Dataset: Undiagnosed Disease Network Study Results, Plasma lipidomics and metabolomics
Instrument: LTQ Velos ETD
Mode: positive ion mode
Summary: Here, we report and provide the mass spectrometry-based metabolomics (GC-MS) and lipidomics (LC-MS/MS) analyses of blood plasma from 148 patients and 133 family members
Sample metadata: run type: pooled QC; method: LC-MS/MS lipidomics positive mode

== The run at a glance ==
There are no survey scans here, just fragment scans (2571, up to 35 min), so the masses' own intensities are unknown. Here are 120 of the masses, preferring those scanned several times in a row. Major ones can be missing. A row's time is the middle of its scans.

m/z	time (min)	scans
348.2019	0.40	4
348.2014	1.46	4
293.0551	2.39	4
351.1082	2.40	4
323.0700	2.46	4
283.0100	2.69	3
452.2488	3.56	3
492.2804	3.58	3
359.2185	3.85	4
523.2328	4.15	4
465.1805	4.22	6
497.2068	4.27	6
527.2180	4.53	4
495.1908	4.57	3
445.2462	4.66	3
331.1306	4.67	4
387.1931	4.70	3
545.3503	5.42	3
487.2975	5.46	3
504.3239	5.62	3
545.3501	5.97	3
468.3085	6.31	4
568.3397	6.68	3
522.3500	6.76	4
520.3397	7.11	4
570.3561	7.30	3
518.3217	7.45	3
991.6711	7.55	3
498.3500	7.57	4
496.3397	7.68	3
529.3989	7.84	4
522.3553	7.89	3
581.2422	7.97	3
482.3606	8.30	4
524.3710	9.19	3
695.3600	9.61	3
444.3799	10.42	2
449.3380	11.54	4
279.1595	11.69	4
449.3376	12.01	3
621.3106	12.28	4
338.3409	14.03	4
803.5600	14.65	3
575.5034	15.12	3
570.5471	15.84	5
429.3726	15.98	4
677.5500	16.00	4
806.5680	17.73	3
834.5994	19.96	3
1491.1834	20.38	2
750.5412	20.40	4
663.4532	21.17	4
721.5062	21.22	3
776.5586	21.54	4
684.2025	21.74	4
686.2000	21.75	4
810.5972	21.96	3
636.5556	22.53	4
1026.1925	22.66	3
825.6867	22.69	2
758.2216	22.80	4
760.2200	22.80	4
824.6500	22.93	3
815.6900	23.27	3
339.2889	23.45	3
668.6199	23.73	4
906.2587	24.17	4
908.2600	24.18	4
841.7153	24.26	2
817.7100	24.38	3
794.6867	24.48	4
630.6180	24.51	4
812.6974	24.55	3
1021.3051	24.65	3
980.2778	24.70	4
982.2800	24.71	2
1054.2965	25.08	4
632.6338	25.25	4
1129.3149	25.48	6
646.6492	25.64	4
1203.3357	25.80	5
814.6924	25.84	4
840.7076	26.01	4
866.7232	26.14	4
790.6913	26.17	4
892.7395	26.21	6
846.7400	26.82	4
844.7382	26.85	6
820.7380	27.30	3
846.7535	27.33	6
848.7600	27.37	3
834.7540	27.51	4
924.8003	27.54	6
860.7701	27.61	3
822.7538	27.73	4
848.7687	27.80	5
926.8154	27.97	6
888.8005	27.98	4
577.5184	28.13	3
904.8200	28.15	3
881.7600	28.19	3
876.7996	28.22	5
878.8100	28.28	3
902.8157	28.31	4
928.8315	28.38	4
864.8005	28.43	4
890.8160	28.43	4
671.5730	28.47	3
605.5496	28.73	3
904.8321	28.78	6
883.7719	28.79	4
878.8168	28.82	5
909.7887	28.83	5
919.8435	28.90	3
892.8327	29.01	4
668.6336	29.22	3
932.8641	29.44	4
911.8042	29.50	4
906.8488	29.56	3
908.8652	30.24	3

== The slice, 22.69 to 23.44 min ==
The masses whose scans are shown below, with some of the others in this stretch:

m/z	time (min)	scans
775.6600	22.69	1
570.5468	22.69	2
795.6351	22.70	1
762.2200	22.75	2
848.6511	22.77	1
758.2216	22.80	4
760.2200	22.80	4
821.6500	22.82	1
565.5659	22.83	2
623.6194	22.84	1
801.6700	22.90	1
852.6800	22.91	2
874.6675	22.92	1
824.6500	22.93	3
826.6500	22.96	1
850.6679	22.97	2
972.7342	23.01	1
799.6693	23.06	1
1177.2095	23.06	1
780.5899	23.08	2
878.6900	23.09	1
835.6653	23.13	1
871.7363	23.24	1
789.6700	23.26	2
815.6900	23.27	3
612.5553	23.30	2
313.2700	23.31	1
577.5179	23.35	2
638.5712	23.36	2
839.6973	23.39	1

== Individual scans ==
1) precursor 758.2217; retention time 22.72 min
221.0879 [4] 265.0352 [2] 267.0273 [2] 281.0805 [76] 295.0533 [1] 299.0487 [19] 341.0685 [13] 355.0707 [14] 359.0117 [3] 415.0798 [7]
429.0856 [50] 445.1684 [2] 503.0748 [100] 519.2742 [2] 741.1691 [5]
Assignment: Likely siloxane background ion. This scan alone may not settle the call.

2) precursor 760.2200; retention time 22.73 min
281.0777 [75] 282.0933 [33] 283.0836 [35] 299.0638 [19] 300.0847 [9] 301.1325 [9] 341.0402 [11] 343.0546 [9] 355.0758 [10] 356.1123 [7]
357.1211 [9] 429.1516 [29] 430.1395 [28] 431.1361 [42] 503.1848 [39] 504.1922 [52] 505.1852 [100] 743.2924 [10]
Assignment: Likely siloxane background ion. This scan alone may not settle the call.

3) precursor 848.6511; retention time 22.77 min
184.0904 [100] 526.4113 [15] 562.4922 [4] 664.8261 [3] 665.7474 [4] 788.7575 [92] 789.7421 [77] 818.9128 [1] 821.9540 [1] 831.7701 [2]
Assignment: Best ion formula, uncertain: C50H91NO7P+. This scan alone may not settle the call.

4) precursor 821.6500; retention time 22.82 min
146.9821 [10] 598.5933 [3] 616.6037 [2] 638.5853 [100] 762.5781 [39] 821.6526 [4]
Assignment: C46H91N2NaO6P+; most likely C46H91N2O6P as [M+Na]+. No structure assigned. Likely class: Sphingolipids.
Annotated peaks: 146.9821 C2H5NaO4P+ | 762.5781 C43H82NNaO6P+ loss of C3H9N | 821.6526 precursor

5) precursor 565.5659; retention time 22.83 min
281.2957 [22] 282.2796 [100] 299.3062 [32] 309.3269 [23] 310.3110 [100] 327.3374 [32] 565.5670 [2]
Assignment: [M+H]+ of C36H72N2O2; probably N-[2-(hexadecanoylamino)ethyl]octadecanamide, CCCCCCCCCCCCCCCCCC(=O)NCCNC(=O)CCCCCCCCCCCCCCC or a near isomer.
Annotated peaks: 281.2957 C18H37N2+ | 282.2796 C18H36NO+ | 299.3062 C18H39N2O+ | 309.3269 C20H41N2+ | 310.3110 C20H40NO+ | 327.3374 C20H43N2O+ | 565.5670 precursor

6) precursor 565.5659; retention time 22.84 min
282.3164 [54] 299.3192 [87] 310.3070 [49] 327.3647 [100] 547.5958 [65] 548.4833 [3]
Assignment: Best ion formula, uncertain: C36H73N2O2+. This scan alone may not settle the call.

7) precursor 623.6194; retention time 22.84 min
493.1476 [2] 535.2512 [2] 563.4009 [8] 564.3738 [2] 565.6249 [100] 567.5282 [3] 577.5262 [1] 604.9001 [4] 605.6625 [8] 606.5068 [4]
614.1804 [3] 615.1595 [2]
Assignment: Likely inorganic or metal-containing ion. This scan alone may not settle the call.

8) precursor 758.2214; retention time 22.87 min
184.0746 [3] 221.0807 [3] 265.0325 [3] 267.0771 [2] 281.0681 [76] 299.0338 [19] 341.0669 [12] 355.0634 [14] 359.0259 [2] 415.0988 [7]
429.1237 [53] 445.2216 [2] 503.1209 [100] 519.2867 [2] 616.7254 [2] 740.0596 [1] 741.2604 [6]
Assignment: Likely siloxane background ion. This scan alone may not settle the call.

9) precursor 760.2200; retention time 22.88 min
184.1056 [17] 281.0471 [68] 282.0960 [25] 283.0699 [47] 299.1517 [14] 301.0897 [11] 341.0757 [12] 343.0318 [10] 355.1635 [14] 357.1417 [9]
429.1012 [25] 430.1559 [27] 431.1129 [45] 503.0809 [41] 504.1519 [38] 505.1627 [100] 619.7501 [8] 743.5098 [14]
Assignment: Likely siloxane background ion. This scan alone may not settle the call.

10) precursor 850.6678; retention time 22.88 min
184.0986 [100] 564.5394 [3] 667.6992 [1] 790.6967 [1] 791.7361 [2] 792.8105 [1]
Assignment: Best ion formula, uncertain: C50H93NO7P+.

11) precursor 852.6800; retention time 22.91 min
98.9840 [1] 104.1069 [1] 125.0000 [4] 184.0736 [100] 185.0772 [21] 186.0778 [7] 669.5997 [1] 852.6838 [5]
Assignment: Lipid: PC O-42:4 (C50H94NO7P, [M+H]+).
Annotated peaks: 125.0000 C2H6O4P+ | 184.0736 C5H15NO4P+ | 852.6838 precursor

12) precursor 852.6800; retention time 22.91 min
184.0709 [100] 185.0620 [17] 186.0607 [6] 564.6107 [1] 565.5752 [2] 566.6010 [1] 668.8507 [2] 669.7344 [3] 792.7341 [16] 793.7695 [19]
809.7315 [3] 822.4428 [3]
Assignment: The ion is C50H95NO7P+. This scan alone may not settle the call.

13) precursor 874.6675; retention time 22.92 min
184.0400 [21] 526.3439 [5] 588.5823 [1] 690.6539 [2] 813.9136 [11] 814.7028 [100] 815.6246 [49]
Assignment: Best ion formula, uncertain: C52H93NO7P+. This scan alone may not settle the call. Some main peaks are unassigned, so the spectrum may be mixed.

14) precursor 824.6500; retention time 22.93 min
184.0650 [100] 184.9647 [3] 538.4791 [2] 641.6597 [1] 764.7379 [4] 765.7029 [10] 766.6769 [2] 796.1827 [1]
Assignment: Best ion formula, uncertain: C48H91NO7P+. This scan alone may not settle the call.

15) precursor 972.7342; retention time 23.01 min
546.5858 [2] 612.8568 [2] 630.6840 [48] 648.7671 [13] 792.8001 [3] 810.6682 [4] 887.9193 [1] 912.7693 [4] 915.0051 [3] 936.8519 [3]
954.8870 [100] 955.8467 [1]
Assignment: The ion is C54H102NO13+. This scan alone may not settle the call. Some main peaks are unassigned, so the spectrum may be mixed.

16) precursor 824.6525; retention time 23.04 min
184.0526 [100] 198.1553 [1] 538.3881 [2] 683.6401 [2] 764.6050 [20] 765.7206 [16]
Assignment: C48H91NO7P+; most likely C48H90NO7P as [M+H]+. No structure assigned. This scan alone may not settle the call.
Annotated peaks: 764.6050 C46H85O6P+•

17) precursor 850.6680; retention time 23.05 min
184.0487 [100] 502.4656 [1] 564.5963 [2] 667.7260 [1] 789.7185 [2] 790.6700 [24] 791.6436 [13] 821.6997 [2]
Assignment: Likely the lipid PC 42:3 (C50H94NO8P, [M+H-H2O]+). This scan alone may not settle the call.

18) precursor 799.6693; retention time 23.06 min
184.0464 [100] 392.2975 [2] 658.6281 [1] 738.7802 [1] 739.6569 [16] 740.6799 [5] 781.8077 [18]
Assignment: Best ion formula, uncertain: C46H92N2O6P+. This scan alone may not settle the call.

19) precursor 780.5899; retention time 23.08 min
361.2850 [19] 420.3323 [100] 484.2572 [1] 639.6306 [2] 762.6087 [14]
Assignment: Best ion formula, uncertain: C45H83NO7P+.

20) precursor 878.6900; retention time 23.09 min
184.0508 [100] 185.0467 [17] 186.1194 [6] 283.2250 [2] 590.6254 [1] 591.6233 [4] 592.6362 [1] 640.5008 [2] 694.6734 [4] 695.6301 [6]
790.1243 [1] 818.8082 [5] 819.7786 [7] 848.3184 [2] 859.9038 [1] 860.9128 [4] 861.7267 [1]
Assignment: Best ion formula, uncertain: C52H95NO7P+. The selected precursor is its M+2 isotope peak.

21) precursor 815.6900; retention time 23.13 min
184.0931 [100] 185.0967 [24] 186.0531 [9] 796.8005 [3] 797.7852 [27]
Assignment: Best ion formula, uncertain: C47H94N2O6P+. The selected precursor is its M+2 isotope peak.

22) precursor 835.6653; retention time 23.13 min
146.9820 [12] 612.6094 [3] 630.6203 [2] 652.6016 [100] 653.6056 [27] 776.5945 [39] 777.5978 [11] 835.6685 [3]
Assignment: Lipid SM 42:2;O2 (C47H93N2O6P, [M+Na]+); chains and positions are not fixed.
Annotated peaks: 146.9820 C2H5NaO4P+ | 776.5945 C44H84NNaO6P+ loss of C3H9N | 835.6685 precursor

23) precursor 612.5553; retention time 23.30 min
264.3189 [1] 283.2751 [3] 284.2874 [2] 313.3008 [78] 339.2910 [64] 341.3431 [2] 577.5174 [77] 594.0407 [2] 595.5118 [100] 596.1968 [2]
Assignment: Best ion formula, uncertain: C37H74NO5+.

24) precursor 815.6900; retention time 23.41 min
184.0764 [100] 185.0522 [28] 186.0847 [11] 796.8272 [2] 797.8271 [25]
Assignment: Tentatively the lipid SM 42:2;O2 (C47H93N2O6P, [M+H]+). The selected precursor is its M+2 isotope peak.

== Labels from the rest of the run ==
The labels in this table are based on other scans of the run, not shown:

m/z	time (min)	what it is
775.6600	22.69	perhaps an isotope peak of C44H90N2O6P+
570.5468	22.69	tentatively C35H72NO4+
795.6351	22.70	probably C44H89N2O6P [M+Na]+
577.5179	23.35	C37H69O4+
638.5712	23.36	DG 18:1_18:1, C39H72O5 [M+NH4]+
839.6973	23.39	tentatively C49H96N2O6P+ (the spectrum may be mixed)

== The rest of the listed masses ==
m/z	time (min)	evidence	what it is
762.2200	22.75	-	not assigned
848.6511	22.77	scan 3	tentatively C50H91NO7P+
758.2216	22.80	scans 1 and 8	probably a siloxane background ion
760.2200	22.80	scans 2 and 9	probably a siloxane background ion
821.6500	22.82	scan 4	probably C46H91N2O6P [M+Na]+
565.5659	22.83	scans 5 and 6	likely N-[2-(hexadecanoylamino)ethyl]octadecanamide or an isomer, C36H72N2O2 [M+H]+, usually a lab contaminant
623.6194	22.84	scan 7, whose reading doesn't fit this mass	not assigned
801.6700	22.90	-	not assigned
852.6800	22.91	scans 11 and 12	PC O-42:4, C50H94NO7P [M+H]+
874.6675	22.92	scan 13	tentatively C52H93NO7P+ (the spectrum may be mixed)
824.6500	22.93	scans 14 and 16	probably C48H90NO7P [M+H]+
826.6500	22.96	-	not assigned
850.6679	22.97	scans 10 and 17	likely PC 42:3, C50H94NO8P [M+H-H2O]+
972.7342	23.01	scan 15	probably C54H102NO13+ (the spectrum may be mixed)
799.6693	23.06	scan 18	tentatively C46H92N2O6P+
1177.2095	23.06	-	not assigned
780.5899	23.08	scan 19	tentatively C45H83NO7P+
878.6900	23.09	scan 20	perhaps an isotope peak of C52H95NO7P+
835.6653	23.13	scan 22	SM 42:2;O2, C47H93N2O6P [M+Na]+
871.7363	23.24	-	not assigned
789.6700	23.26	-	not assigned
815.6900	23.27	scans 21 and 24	perhaps an isotope peak of C47H94N2O6P+
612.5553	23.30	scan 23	tentatively C37H74NO5+
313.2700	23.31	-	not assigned